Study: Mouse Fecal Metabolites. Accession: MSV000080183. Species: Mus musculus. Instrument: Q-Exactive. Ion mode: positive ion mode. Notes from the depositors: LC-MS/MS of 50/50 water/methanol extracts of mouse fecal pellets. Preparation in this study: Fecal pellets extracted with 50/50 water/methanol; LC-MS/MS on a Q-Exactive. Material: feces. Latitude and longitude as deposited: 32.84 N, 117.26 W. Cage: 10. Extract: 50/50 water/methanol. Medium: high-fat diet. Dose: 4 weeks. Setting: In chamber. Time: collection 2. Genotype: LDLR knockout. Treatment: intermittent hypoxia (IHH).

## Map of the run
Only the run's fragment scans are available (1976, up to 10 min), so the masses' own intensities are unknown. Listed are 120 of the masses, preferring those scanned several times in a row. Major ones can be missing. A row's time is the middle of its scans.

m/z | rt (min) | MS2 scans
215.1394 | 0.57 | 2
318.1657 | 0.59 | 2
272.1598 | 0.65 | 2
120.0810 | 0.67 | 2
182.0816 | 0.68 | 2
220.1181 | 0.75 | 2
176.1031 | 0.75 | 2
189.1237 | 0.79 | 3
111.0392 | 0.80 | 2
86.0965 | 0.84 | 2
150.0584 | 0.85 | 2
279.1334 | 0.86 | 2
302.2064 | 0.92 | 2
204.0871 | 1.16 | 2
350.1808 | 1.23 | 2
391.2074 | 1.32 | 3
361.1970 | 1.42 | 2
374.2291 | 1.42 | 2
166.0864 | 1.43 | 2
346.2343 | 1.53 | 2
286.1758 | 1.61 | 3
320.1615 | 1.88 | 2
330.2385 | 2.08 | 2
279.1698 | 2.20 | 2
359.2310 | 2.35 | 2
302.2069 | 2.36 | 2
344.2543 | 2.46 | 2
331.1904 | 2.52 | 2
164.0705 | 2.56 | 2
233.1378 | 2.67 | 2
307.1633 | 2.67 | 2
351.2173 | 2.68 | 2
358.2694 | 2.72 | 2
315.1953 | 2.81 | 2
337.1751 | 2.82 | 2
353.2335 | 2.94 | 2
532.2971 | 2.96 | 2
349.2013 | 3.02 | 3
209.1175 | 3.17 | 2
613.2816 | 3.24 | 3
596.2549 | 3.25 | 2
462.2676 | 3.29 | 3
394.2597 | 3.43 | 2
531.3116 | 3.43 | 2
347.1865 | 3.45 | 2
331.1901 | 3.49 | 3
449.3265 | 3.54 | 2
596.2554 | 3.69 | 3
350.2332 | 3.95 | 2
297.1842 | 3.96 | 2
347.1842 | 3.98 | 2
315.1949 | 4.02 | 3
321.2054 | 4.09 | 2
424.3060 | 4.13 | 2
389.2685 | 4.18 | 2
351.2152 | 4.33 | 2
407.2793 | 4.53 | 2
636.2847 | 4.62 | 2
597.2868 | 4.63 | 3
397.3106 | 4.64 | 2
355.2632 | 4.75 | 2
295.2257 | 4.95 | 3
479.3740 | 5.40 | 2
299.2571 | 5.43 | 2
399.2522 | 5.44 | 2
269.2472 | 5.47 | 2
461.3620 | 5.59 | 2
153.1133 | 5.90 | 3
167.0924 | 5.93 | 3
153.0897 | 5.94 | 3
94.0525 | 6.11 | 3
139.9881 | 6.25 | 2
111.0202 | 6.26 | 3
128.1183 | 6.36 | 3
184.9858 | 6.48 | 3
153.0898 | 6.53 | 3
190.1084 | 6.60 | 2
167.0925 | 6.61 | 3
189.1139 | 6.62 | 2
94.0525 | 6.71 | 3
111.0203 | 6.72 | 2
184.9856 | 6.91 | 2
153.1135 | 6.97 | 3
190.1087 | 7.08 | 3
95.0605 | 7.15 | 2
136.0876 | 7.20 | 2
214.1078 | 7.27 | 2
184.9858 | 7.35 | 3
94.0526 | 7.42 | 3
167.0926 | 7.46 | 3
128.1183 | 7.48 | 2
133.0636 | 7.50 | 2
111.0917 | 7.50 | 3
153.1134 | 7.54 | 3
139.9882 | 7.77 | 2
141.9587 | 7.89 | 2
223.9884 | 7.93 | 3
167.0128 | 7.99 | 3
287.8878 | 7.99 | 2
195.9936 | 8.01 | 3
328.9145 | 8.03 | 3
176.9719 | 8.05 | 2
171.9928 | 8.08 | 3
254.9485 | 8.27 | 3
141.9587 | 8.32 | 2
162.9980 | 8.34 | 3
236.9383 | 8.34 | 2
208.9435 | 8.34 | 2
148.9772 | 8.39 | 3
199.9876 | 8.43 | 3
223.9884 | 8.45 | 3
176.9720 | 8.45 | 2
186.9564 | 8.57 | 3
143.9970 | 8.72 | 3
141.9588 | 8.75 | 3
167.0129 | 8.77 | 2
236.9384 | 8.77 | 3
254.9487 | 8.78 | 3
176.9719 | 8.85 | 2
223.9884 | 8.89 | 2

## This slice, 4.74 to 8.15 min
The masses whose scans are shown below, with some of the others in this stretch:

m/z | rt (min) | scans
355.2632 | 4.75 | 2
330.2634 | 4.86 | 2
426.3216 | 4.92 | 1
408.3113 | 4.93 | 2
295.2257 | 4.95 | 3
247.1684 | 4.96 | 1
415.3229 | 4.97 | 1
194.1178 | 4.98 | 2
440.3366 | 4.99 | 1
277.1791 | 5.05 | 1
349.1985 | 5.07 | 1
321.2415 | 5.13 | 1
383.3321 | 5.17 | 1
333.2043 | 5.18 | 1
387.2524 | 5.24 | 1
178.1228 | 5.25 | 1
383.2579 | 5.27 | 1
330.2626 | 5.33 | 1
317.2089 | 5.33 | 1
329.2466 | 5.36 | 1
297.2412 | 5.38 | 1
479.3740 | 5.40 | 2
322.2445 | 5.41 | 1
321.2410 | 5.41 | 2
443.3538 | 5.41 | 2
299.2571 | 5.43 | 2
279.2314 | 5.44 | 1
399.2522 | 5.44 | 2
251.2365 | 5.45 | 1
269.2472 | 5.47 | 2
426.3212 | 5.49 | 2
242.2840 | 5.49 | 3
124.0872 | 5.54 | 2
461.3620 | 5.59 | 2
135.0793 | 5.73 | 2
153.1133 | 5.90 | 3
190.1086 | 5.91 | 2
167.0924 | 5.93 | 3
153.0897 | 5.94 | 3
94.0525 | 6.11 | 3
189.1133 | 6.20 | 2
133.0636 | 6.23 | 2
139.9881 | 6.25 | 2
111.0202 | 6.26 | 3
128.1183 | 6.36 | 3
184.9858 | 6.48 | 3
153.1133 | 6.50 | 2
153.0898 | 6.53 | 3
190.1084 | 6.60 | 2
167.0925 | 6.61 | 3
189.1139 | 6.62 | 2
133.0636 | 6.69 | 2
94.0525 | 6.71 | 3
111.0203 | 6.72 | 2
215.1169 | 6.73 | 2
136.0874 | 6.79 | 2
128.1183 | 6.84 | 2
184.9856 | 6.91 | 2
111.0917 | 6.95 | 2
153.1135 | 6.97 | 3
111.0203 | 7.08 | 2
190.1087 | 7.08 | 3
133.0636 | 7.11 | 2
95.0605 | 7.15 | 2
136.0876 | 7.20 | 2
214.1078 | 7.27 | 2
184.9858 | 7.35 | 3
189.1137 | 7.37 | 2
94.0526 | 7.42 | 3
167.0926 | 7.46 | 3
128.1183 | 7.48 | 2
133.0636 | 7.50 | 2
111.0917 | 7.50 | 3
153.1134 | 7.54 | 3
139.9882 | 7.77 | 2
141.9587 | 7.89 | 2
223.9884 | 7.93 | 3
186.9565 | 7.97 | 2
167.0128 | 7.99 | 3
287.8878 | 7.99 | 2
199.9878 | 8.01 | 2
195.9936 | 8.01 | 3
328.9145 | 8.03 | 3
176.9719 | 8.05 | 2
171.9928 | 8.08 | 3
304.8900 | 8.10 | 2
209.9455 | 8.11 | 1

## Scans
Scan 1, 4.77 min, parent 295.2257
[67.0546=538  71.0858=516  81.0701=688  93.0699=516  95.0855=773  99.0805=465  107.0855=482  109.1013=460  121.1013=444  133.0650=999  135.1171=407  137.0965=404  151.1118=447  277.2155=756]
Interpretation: Ion C18H31O3+, likely [M+H]+ of C18H30O3; structure open. Estimated probability 0.88.
Peak formulas, by exact mass: m/z 277.2155 C18H29O2+ loss of H2O; m/z 151.1118 C10H15O+; m/z 137.0965 C9H13O+; m/z 135.1171 C10H15+; m/z 133.0650 C9H9O+; m/z 121.1013 C9H13+; m/z 109.1013 C8H13+; m/z 107.0855 C8H11+; m/z 99.0805 C6H11O+; m/z 95.0855 C7H11+; m/z 93.0699 C7H9+; m/z 81.0701 C6H9+; m/z 71.0858 C5H11+; m/z 67.0546 C5H7+

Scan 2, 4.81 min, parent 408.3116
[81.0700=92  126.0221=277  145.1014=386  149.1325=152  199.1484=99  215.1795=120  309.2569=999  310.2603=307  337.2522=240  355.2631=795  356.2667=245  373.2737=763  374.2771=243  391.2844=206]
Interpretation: C24H38O4, [M+NH4]+: 12-Ketolithocholic acid or an isomer (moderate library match). CC(CCC(=O)O)C1CCC2C3CCC4CC(O)CCC4(C)C3CC(=O)C12C.
Peak formulas, by exact mass: m/z 391.2844 C24H39O4+ loss of NH3; m/z 373.2737 C24H37O3+ loss of H2O + NH3; m/z 355.2631 C24H35O2+ loss of 2 H2O + NH3; m/z 337.2522 C24H33O+; m/z 309.2569 C23H33+; m/z 215.1795 C16H23+; m/z 199.1484 C15H19+; m/z 149.1325 C11H17+; m/z 145.1014 C11H13+; m/z 81.0700 C6H9+

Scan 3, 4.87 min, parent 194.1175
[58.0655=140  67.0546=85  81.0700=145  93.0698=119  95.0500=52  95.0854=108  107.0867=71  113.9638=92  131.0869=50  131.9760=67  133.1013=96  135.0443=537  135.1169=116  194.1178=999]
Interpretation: Ion formula C11H16NO2+; adduct and structure open. Estimated probability 1.00.
Peak formulas, by exact mass: m/z 194.1178 precursor; m/z 135.1169 C10H15+ loss of CHNO2; m/z 135.0443 C8H7O2+ loss of C3H9N; m/z 133.1013 C10H13+ loss of CH3NO2; m/z 107.0867 C8H11+ loss of C3H5NO2; m/z 95.0854 C7H11+ loss of C4H5NO2; m/z 95.0500 C6H7O+ loss of C5H9NO; m/z 93.0698 C7H9+; m/z 81.0700 C6H9+; m/z 67.0546 C5H7+; m/z 58.0655 C3H8N+

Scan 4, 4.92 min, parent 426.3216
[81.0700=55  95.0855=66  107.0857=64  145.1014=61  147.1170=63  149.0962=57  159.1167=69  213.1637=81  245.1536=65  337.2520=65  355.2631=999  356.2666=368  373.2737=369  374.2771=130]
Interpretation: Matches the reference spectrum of cholic acid. Formula C24H40O5, ion [M+NH4]+, structure CC(CCC(=O)O)C1CCC2C3C(O)CC4CC(O)CCC4(C)C3CC(O)C12C.
Peak formulas, by exact mass: m/z 373.2737 C24H37O3+ loss of 2 H2O + NH3; m/z 355.2631 C24H35O2+; m/z 337.2520 C24H33O+; m/z 213.1637 C16H21+; m/z 159.1167 C12H15+; m/z 147.1170 C11H15+; m/z 145.1014 C11H13+; m/z 107.0857 C8H11+; m/z 95.0855 C7H11+; m/z 81.0700 C6H9+

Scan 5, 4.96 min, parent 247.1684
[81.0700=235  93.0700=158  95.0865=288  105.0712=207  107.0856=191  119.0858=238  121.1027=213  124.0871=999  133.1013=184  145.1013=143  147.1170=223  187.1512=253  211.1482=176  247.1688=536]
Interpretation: Ion formula C16H23O2+; adduct and structure open. Estimated probability 1.00.
Peak formulas, by exact mass: m/z 247.1688 precursor; m/z 211.1482 C16H19+ loss of 2 H2O; m/z 147.1170 C11H15+; m/z 145.1013 C11H13+; m/z 133.1013 C10H13+; m/z 119.0858 C9H11+; m/z 107.0856 C8H11+; m/z 95.0865 C7H11+; m/z 93.0700 C7H9+; m/z 81.0700 C6H9+

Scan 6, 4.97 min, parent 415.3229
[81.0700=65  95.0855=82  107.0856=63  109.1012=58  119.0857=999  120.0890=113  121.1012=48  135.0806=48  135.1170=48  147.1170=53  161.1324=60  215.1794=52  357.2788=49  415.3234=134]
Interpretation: Ion formula C27H43O3+; adduct and structure open. Estimated probability 1.00. Class: Steroids and steroid derivatives.
Peak formulas, by exact mass: m/z 415.3234 precursor; m/z 357.2788 C24H37O2+ loss of C3H6O; m/z 215.1794 C16H23+; m/z 161.1324 C12H17+; m/z 147.1170 C11H15+; m/z 135.1170 C10H15+; m/z 135.0806 C9H11O+; m/z 121.1012 C9H13+; m/z 119.0857 C9H11+; m/z 109.1012 C8H13+; m/z 107.0856 C8H11+; m/z 95.0855 C7H11+; m/z 81.0700 C6H9+

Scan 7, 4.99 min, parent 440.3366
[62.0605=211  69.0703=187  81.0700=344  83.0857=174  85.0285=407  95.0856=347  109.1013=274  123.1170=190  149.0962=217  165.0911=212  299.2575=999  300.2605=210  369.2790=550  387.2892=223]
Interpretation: Level 3: CAR 18:2;O | C25H45NO5 | [M+H]+.
Peak formulas, by exact mass: m/z 387.2892 C25H39O3+ loss of 2 H2O + NH3; m/z 369.2790 C25H37O2+; m/z 299.2575 C18H35O3+; m/z 165.0911 C10H13O2+; m/z 149.0962 C10H13O+; m/z 123.1170 C9H15+; m/z 109.1013 C8H13+; m/z 95.0856 C7H11+; m/z 85.0285 C4H5O2+; m/z 83.0857 C6H11+; m/z 81.0700 C6H9+; m/z 69.0703 C5H9+; m/z 62.0605 C2H8NO+

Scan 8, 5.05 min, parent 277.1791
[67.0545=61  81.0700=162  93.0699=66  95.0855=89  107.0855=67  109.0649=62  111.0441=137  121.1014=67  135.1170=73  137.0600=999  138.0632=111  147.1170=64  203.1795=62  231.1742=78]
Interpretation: Ion formula C17H25O3+; adduct and structure open. Estimated probability 1.00.
Peak formulas, by exact mass: m/z 231.1742 C16H23O+ loss of CH2O2; m/z 203.1795 C15H23+ loss of C2H2O3; m/z 147.1170 C11H15+; m/z 137.0600 C8H9O2+; m/z 135.1170 C10H15+; m/z 121.1014 C9H13+; m/z 111.0441 C6H7O2+; m/z 109.0649 C7H9O+; m/z 107.0855 C8H11+; m/z 95.0855 C7H11+; m/z 93.0699 C7H9+; m/z 81.0700 C6H9+; m/z 67.0545 C5H7+

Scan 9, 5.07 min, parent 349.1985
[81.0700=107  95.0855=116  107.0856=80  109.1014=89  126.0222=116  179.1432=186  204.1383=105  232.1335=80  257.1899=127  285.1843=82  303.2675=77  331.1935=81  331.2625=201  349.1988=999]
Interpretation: Ion C18H30NaO5+, likely [M+Na]+ of C18H30O5; structure open. Another ion of the same compound would help confirm this. Estimated probability 0.74.
Peak formulas, by exact mass: m/z 349.1988 precursor; m/z 285.1843 C17H26NaO2+ loss of CH2O2 + H2O; m/z 257.1899 C18H25O+; m/z 179.1432 C12H19O+; m/z 109.1014 C8H13+; m/z 107.0856 C8H11+; m/z 95.0855 C7H11+; m/z 81.0700 C6H9+

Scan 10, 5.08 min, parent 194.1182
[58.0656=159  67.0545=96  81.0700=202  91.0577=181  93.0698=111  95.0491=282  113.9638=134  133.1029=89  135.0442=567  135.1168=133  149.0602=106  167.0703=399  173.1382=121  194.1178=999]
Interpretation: Ion formula C11H16NO2+; adduct and structure open. Estimated probability 0.94.
Peak formulas, by exact mass: m/z 194.1178 precursor; m/z 149.0602 C9H9O2+ loss of C2H7N; m/z 135.1168 C10H15+ loss of CHNO2; m/z 135.0442 C8H7O2+ loss of C3H9N; m/z 95.0491 C6H7O+ loss of C5H9NO; m/z 93.0698 C7H9+; m/z 81.0700 C6H9+; m/z 67.0545 C5H7+; m/z 58.0656 C3H8N+

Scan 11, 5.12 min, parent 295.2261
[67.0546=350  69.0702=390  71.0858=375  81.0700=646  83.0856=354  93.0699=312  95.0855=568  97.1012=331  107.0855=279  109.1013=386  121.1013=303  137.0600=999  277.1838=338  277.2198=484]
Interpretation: Ion formula C18H31O3+; adduct and structure open. Estimated probability 1.00.
Peak formulas, by exact mass: m/z 137.0600 C8H9O2+; m/z 121.1013 C9H13+; m/z 109.1013 C8H13+; m/z 107.0855 C8H11+; m/z 97.1012 C7H13+; m/z 95.0855 C7H11+; m/z 93.0699 C7H9+; m/z 83.0856 C6H11+; m/z 81.0700 C6H9+; m/z 71.0858 C5H11+; m/z 69.0702 C5H9+; m/z 67.0546 C5H7+

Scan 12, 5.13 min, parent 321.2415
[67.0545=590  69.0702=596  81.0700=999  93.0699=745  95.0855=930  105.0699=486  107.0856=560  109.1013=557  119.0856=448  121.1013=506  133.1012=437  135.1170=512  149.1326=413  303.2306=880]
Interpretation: Ion C20H33O3+, likely [M+H]+ of C20H32O3; structure open. Estimated probability 0.82.
Peak formulas, by exact mass: m/z 303.2306 C20H31O2+ loss of H2O; m/z 149.1326 C11H17+; m/z 135.1170 C10H15+; m/z 133.1012 C10H13+; m/z 121.1013 C9H13+; m/z 119.0856 C9H11+; m/z 109.1013 C8H13+; m/z 107.0856 C8H11+; m/z 105.0699 C8H9+; m/z 95.0855 C7H11+; m/z 93.0699 C7H9+; m/z 81.0700 C6H9+; m/z 69.0702 C5H9+; m/z 67.0545 C5H7+

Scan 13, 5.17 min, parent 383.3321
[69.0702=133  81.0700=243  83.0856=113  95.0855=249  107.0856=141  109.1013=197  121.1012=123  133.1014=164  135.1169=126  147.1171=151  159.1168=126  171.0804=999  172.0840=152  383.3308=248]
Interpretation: Ion formula C27H43O+; adduct and structure open. Estimated probability 1.00. Class: Steroids and steroid derivatives.
Peak formulas, by exact mass: m/z 383.3308 precursor; m/z 171.0804 C12H11O+; m/z 159.1168 C12H15+; m/z 147.1171 C11H15+; m/z 135.1169 C10H15+; m/z 133.1014 C10H13+; m/z 121.1012 C9H13+; m/z 109.1013 C8H13+; m/z 107.0856 C8H11+; m/z 95.0855 C7H11+; m/z 83.0856 C6H11+; m/z 81.0700 C6H9+; m/z 69.0702 C5H9+

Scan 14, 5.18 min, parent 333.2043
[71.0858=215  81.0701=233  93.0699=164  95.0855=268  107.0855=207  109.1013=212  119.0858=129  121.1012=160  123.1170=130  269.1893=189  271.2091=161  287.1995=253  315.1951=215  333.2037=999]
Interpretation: Ion formula C20H29O4+; adduct and structure open. Estimated probability 1.00.
Peak formulas, by exact mass: m/z 333.2037 precursor; m/z 315.1951 C20H27O3+ loss of H2O; m/z 287.1995 C19H27O2+ loss of CH2O2; m/z 269.1893 C19H25O+ loss of CH2O2 + H2O; m/z 123.1170 C9H15+; m/z 121.1012 C9H13+; m/z 119.0858 C9H11+; m/z 109.1013 C8H13+; m/z 107.0855 C8H11+; m/z 95.0855 C7H11+; m/z 93.0699 C7H9+; m/z 81.0701 C6H9+; m/z 71.0858 C5H11+

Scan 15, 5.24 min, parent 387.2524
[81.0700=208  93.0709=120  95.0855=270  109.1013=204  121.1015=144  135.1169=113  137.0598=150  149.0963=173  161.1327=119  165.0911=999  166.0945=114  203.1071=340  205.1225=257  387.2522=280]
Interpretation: Ion formula C24H35O4+; adduct and structure open. Estimated probability 1.00. Class: Prenol lipids.
Peak formulas, by exact mass: m/z 387.2522 precursor; m/z 205.1225 C13H17O2+; m/z 203.1071 C13H15O2+; m/z 165.0911 C10H13O2+; m/z 161.1327 C12H17+; m/z 149.0963 C10H13O+; m/z 137.0598 C8H9O2+; m/z 135.1169 C10H15+; m/z 121.1015 C9H13+; m/z 109.1013 C8H13+; m/z 95.0855 C7H11+; m/z 93.0709 C7H9+; m/z 81.0700 C6H9+

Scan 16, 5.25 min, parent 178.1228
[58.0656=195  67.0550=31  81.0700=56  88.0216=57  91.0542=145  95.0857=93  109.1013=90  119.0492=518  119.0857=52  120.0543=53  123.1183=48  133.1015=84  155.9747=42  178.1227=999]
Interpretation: Ion formula C11H16NO+; adduct and structure open. Estimated probability 1.00.
Peak formulas, by exact mass: m/z 178.1227 precursor; m/z 133.1015 C10H13+ loss of CH3NO; m/z 119.0857 C9H11+ loss of C2H5NO; m/z 119.0492 C8H7O+ loss of C3H9N; m/z 109.1013 C8H13+ loss of C3H3NO; m/z 95.0857 C7H11+ loss of C4H5NO; m/z 91.0542 C7H7+ loss of C4H9NO; m/z 81.0700 C6H9+ loss of C5H7NO; m/z 67.0550 C5H7+; m/z 58.0656 C3H8N+
Chance of each structure for C11H16NO [M]+: (2-formylphenyl)methyl-trimethylazanium, C[N+](C)(C)Cc1ccccc1C=O 16%; trimethyl(phenacyl)azanium, C[N+](C)(C)CC(=O)c1ccccc1 9%; (3-formylphenyl)methyl-trimethylazanium, C[N+](C)(C)Cc1cccc(C=O)c1 6%; none of these 69%

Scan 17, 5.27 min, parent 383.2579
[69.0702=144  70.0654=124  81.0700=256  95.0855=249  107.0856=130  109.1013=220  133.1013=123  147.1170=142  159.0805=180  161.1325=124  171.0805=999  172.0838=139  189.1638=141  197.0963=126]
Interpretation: By mass alone: 161.1325 C12H17+, 147.1170 C11H15+, 133.1013 C10H13+, 109.1013 C8H13+, 107.0856 C8H11+, 95.0855 C7H11+, 81.0700 C6H9+, 70.0654 C4H8N+, 69.0702 C5H9+.

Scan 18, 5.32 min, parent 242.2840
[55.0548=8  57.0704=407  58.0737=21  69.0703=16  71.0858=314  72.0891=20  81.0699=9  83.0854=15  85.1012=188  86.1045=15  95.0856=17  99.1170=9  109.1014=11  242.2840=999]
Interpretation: Ion formula C16H36N+; adduct and structure open. Estimated probability 1.00. Class: Organonitrogen compounds.
Peak formulas, by exact mass: m/z 242.2840 precursor; m/z 85.1012 C6H13+; m/z 71.0858 C5H11+; m/z 69.0703 C5H9+; m/z 57.0704 C4H9+

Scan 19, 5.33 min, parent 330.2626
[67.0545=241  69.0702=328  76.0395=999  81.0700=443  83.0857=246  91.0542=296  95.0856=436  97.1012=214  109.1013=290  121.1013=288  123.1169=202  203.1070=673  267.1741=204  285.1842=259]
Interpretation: [M+H]+ of C18H35NO4; probably 3-hydroxyhexadecanoyl glycine, CCCCCCCCCCCCCC(O)CC(=O)NCC(=O)O or a near isomer. Estimated probability 0.77.
Peak formulas, by exact mass: m/z 123.1169 C9H15+; m/z 121.1013 C9H13+; m/z 109.1013 C8H13+; m/z 97.1012 C7H13+; m/z 95.0856 C7H11+; m/z 91.0542 C7H7+; m/z 83.0857 C6H11+; m/z 81.0700 C6H9+; m/z 76.0395 C2H6NO2+; m/z 69.0702 C5H9+; m/z 67.0545 C5H7+

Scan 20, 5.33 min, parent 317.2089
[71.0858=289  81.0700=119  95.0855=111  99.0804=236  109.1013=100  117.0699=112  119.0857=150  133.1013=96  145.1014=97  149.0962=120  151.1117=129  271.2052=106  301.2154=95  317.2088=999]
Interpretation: Ion C18H30NaO3+, likely [M+Na]+ of C18H30O3; structure open. Estimated probability 0.76.
Peak formulas, by exact mass: m/z 317.2088 precursor; m/z 271.2052 C17H28NaO+ loss of CH2O2; m/z 151.1117 C10H15O+; m/z 149.0962 C10H13O+; m/z 145.1014 C11H13+; m/z 133.1013 C10H13+; m/z 119.0857 C9H11+; m/z 117.0699 C9H9+; m/z 109.1013 C8H13+; m/z 99.0804 C6H11O+; m/z 95.0855 C7H11+; m/z 81.0700 C6H9+; m/z 71.0858 C5H11+

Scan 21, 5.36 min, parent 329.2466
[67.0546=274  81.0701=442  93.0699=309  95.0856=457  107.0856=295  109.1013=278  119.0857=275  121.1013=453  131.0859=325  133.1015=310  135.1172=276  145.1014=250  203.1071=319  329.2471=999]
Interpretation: Ion formula C22H33O2+; adduct and structure open. Estimated probability 1.00.
Peak formulas, by exact mass: m/z 329.2471 precursor; m/z 203.1071 C13H15O2+; m/z 145.1014 C11H13+; m/z 135.1172 C10H15+; m/z 133.1015 C10H13+; m/z 131.0859 C10H11+; m/z 121.1013 C9H13+; m/z 119.0857 C9H11+; m/z 109.1013 C8H13+; m/z 107.0856 C8H11+; m/z 95.0856 C7H11+; m/z 93.0699 C7H9+; m/z 81.0701 C6H9+; m/z 67.0546 C5H7+

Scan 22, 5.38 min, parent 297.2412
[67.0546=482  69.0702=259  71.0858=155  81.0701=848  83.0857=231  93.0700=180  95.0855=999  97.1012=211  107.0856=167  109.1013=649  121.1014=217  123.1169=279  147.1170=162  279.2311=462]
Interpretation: Tentatively the lipid FA 18:1;O2 (C18H34O4, [M+H-H2O]+). Estimated probability 0.55.
Peak formulas, by exact mass: m/z 279.2311 C18H31O2+ loss of H2O; m/z 147.1170 C11H15+; m/z 123.1169 C9H15+; m/z 121.1014 C9H13+; m/z 109.1013 C8H13+; m/z 107.0856 C8H11+; m/z 97.1012 C7H13+; m/z 95.0855 C7H11+; m/z 93.0700 C7H9+; m/z 83.0857 C6H11+; m/z 81.0701 C6H9+; m/z 71.0858 C5H11+; m/z 69.0702 C5H9+; m/z 67.0546 C5H7+

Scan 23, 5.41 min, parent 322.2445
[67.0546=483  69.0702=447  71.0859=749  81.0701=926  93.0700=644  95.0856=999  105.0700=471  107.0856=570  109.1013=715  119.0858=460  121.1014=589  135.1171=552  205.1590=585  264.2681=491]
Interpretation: Best ion formula, uncertain: C20H33O3+. The selected precursor is its M+1 isotope peak. Estimated probability 0.54.

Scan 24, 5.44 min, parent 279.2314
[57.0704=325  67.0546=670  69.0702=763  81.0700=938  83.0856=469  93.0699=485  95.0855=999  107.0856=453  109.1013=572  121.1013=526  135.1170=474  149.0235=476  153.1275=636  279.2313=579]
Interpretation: Comes out with scan 22, and the two masses fit one molecule, C18H34O4, as [M+H-H2O]+ there and [M+H-2H2O]+ here. That would make the ion C18H31O2+.
Peak formulas, by exact mass: m/z 279.2313 precursor; m/z 153.1275 C10H17O+; m/z 135.1170 C10H15+; m/z 121.1013 C9H13+; m/z 109.1013 C8H13+; m/z 107.0856 C8H11+; m/z 95.0855 C7H11+; m/z 93.0699 C7H9+; m/z 83.0856 C6H11+; m/z 81.0700 C6H9+; m/z 69.0702 C5H9+; m/z 67.0546 C5H7+; m/z 57.0704 C4H9+

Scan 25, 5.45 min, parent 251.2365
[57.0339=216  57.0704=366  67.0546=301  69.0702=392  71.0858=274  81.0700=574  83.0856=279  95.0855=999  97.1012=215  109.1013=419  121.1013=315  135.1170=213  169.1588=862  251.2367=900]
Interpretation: Ion C17H31O+, likely [M+H]+ of C17H30O; structure open. Estimated probability 0.84. Class: Organooxygen compounds.
Peak formulas, by exact mass: m/z 251.2367 precursor; m/z 169.1588 C11H21O+ loss of C6H10; m/z 135.1170 C10H15+; m/z 121.1013 C9H13+; m/z 109.1013 C8H13+; m/z 97.1012 C7H13+; m/z 95.0855 C7H11+; m/z 83.0856 C6H11+; m/z 81.0700 C6H9+; m/z 71.0858 C5H11+; m/z 69.0702 C5H9+; m/z 67.0546 C5H7+; m/z 57.0704 C4H9+; m/z 57.0339 C3H5O+
Chance of each structure for C17H30O [M+H]+: CCCCCCCCC(=O)C=CC1CCCCC1 (in silico) 11%; none of these 89%

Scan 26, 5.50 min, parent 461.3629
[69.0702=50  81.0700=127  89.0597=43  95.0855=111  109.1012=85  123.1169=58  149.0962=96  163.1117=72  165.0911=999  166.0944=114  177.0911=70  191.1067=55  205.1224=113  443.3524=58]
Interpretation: Ion formula C29H49O4+; adduct and structure open. Estimated probability 1.00. Class: Prenol lipids.
Peak formulas, by exact mass: m/z 443.3524 C29H47O3+ loss of H2O; m/z 205.1224 C13H17O2+; m/z 191.1067 C12H15O2+; m/z 177.0911 C11H13O2+; m/z 165.0911 C10H13O2+; m/z 163.1117 C11H15O+; m/z 149.0962 C10H13O+; m/z 123.1169 C9H15+; m/z 109.1012 C8H13+; m/z 95.0855 C7H11+; m/z 81.0700 C6H9+; m/z 69.0702 C5H9+

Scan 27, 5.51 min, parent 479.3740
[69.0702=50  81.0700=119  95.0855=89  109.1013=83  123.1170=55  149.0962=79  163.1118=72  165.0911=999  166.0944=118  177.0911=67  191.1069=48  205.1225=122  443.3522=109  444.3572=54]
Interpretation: Ion C29H51O5+, likely [M+H]+ of C29H50O5; structure open. Estimated probability 0.96. Class: Prenol lipids.
Peak formulas, by exact mass: m/z 443.3522 C29H47O3+ loss of 2 H2O; m/z 205.1225 C13H17O2+; m/z 191.1069 C12H15O2+; m/z 177.0911 C11H13O2+; m/z 165.0911 C10H13O2+; m/z 163.1118 C11H15O+; m/z 149.0962 C10H13O+; m/z 123.1170 C9H15+; m/z 109.1013 C8H13+; m/z 95.0855 C7H11+; m/z 81.0700 C6H9+; m/z 69.0702 C5H9+

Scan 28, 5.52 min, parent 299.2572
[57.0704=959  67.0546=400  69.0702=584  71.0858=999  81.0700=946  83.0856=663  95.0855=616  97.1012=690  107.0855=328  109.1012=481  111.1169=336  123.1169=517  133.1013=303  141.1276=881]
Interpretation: Ion formula C18H35O3+; adduct and structure open. Estimated probability 1.00. Class: Fatty Acyls.
Peak formulas, by exact mass: m/z 141.1276 C9H17O+; m/z 133.1013 C10H13+; m/z 123.1169 C9H15+; m/z 111.1169 C8H15+; m/z 109.1012 C8H13+; m/z 107.0855 C8H11+; m/z 97.1012 C7H13+; m/z 95.0855 C7H11+; m/z 83.0856 C6H11+; m/z 81.0700 C6H9+; m/z 71.0858 C5H11+; m/z 69.0702 C5H9+; m/z 67.0546 C5H7+; m/z 57.0704 C4H9+

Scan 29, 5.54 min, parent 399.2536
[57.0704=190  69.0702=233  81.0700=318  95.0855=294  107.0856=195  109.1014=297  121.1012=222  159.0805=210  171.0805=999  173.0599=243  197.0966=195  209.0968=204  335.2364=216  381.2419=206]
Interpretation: Best ion formula, uncertain: C25H35O4+. Estimated probability 0.84.
Peak formulas, by exact mass: m/z 381.2419 C25H33O3+ loss of H2O; m/z 335.2364 C24H31O+ loss of CH2O2 + H2O; m/z 209.0968 C15H13O+; m/z 197.0966 C14H13O+; m/z 173.0599 C11H9O2+; m/z 171.0805 C12H11O+; m/z 159.0805 C11H11O+; m/z 121.1012 C9H13+; m/z 109.1014 C8H13+; m/z 107.0856 C8H11+; m/z 95.0855 C7H11+; m/z 81.0700 C6H9+; m/z 69.0702 C5H9+; m/z 57.0704 C4H9+

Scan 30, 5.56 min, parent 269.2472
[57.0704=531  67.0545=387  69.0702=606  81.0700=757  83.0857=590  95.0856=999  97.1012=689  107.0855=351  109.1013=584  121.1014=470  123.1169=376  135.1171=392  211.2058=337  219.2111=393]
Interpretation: Ion formula C17H33O2+; adduct and structure open. Estimated probability 1.00.
Peak formulas, by exact mass: m/z 219.2111 C16H27+; m/z 211.2058 C14H27O+ loss of C3H6O; m/z 135.1171 C10H15+; m/z 123.1169 C9H15+; m/z 121.1014 C9H13+; m/z 109.1013 C8H13+; m/z 107.0855 C8H11+; m/z 97.1012 C7H13+; m/z 95.0856 C7H11+; m/z 83.0857 C6H11+; m/z 81.0700 C6H9+; m/z 69.0702 C5H9+; m/z 67.0545 C5H7+; m/z 57.0704 C4H9+

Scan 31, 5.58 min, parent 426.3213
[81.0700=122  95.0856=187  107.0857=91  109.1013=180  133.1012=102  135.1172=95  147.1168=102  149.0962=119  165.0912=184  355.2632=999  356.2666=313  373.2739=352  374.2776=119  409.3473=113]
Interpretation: [M+NH4]+ of C24H40O5: cholic acid, CC(CCC(=O)O)C1CCC2C3C(O)CC4CC(O)CCC4(C)C3CC(O)C12C, or an isomer much like it. Estimated probability 0.95. Class: Steroids and steroid derivatives.
Peak formulas, by exact mass: m/z 373.2739 C24H37O3+ loss of 2 H2O + NH3; m/z 355.2632 C24H35O2+; m/z 165.0912 C10H13O2+; m/z 149.0962 C10H13O+; m/z 147.1168 C11H15+; m/z 135.1172 C10H15+; m/z 133.1012 C10H13+; m/z 109.1013 C8H13+; m/z 107.0857 C8H11+; m/z 95.0856 C7H11+; m/z 81.0700 C6H9+
Chance of each structure for C24H40O5 [M+NH4]+: cholic acid, CC(CCC(=O)O)C1CCC2C3C(O)CC4CC(O)CCC4(C)C3CC(O)C12C 44%; Muricholic acid, CC(CCC(=O)O)C1CCC2C3C(O)C(O)C4CC(O)CCC4(C)C3CCC12C 10%; CC(CCC(=O)O)C1C(O)CC2C3C(O)CC4CCCCC4(C)C3CC(O)C21C 7%; CC(CCC(=O)O)C1CC(O)C2C3CCC4CC(O)CCC4(C)C3C(O)CC12C 5%; 1,3,12-Trihydroxycholan-24-oic acid, CC(CCC(=O)O)C1CCC2C3CCC4CC(O)CC(O)C4(C)C3CC(O)C12C 4%; none of these 30%

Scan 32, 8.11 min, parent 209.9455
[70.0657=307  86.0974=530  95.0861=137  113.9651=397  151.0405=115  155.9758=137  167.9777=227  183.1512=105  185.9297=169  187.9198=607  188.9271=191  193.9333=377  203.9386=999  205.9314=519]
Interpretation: Unknown.

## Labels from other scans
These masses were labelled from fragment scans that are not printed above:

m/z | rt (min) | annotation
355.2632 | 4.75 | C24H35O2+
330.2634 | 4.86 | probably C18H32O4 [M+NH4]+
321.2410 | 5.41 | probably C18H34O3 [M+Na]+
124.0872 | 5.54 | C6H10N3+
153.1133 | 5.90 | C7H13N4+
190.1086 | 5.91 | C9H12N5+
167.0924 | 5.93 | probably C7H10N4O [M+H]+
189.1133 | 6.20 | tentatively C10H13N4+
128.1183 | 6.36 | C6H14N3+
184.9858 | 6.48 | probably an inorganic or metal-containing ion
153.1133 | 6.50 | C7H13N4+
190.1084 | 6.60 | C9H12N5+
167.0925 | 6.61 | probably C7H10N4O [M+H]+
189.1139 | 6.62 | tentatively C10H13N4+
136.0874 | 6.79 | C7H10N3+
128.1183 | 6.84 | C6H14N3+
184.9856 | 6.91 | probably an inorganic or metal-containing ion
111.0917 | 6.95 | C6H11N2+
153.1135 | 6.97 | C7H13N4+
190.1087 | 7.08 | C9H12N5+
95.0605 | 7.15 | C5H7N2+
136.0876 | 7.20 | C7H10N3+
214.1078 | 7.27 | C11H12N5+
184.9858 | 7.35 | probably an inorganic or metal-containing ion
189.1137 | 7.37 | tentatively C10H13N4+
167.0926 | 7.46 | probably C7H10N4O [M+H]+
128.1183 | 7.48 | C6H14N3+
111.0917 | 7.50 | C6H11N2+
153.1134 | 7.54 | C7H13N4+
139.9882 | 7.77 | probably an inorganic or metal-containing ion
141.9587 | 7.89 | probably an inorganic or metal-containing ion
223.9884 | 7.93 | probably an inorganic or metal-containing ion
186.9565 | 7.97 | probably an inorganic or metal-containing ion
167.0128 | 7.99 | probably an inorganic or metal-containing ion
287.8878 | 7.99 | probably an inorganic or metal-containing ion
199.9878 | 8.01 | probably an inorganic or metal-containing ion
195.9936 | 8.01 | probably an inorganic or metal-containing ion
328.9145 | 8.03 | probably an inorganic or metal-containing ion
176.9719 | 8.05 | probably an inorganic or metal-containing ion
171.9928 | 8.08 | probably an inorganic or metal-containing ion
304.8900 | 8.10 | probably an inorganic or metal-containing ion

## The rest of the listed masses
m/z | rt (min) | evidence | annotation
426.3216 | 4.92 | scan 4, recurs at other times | putatively cholic acid, C24H40O5 [M+NH4]+ (perhaps background, or a peak's tail)
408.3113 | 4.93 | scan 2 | tentatively 12-Ketolithocholic acid or an isomer, C24H38O4 [M+NH4]+
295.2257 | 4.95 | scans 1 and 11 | probably C18H30O3 [M+H]+
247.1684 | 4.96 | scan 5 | C16H23O2+
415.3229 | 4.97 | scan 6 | C27H43O3+
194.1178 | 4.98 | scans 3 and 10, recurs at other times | C11H16NO2+ (perhaps background, or a peak's tail)
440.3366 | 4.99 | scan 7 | CAR 18:2;O, C25H45NO5 [M+H]+
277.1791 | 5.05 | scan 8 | C17H25O3+
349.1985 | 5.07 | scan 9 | probably C18H30O5 [M+Na]+
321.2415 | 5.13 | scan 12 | probably C20H32O3 [M+H]+
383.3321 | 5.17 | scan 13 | C27H43O+
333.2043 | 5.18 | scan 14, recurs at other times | C20H29O4+ (perhaps background, or a peak's tail)
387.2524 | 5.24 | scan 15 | C24H35O4+
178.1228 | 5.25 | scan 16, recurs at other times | C11H16NO+ (perhaps background, or a peak's tail)
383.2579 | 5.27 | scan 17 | unknown
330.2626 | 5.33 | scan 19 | likely 3-hydroxyhexadecanoyl glycine or an isomer, C18H35NO4 [M+H]+
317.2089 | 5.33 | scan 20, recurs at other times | probably C18H30O3 [M+Na]+ (perhaps background, or a peak's tail)
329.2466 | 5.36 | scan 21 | C22H33O2+
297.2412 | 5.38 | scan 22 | tentatively FA 18:1;O2, C18H34O4 [M+H-H2O]+
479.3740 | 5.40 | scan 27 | probably C29H50O5 [M+H]+
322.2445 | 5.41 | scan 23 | perhaps an isotope peak of C20H33O3+
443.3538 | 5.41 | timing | probably [M+H-2H2O]+ of the molecule that gives 479.3740 (C29H50O5)
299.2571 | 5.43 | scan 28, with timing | probably [M+H]+ of the molecule that gives 321.2410 (C18H34O3)
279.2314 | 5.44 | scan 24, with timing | probably [M+H-2H2O]+ of the molecule that gives 297.2412 (tentatively FA 18:1;O2)
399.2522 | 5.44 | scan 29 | tentatively C25H35O4+
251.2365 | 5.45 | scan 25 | probably C17H30O [M+H]+
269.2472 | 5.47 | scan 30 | C17H33O2+
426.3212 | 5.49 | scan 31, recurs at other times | cholic acid or an isomer, C24H40O5 [M+NH4]+ (perhaps background, or a peak's tail)
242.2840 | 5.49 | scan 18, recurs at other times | C16H36N+ (perhaps background, or a peak's tail)
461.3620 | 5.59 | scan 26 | C29H49O4+
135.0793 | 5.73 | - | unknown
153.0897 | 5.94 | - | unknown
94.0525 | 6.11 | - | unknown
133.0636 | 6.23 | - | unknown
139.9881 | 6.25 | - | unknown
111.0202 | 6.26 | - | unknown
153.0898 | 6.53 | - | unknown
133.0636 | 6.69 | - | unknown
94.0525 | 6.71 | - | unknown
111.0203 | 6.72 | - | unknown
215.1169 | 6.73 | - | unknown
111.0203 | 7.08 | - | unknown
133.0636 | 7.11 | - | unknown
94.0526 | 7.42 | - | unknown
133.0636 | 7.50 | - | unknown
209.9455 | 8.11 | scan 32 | unknown

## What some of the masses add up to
- At 5.38 min, 2 masses probably come from one molecule, tentatively FA 18:1;O2 (C18H34O4): 297.2412 [M+H-H2O]+ and 279.2314 [M+H-2H2O]+.
- At 5.40 min, 2 masses probably come from one molecule, C29H50O5: 479.3740 [M+H]+ and 443.3538 [M+H-2H2O]+.
- At 5.41 min, 2 masses probably come from one molecule, C18H34O3: 321.2410 [M+Na]+ and 299.2571 [M+H]+.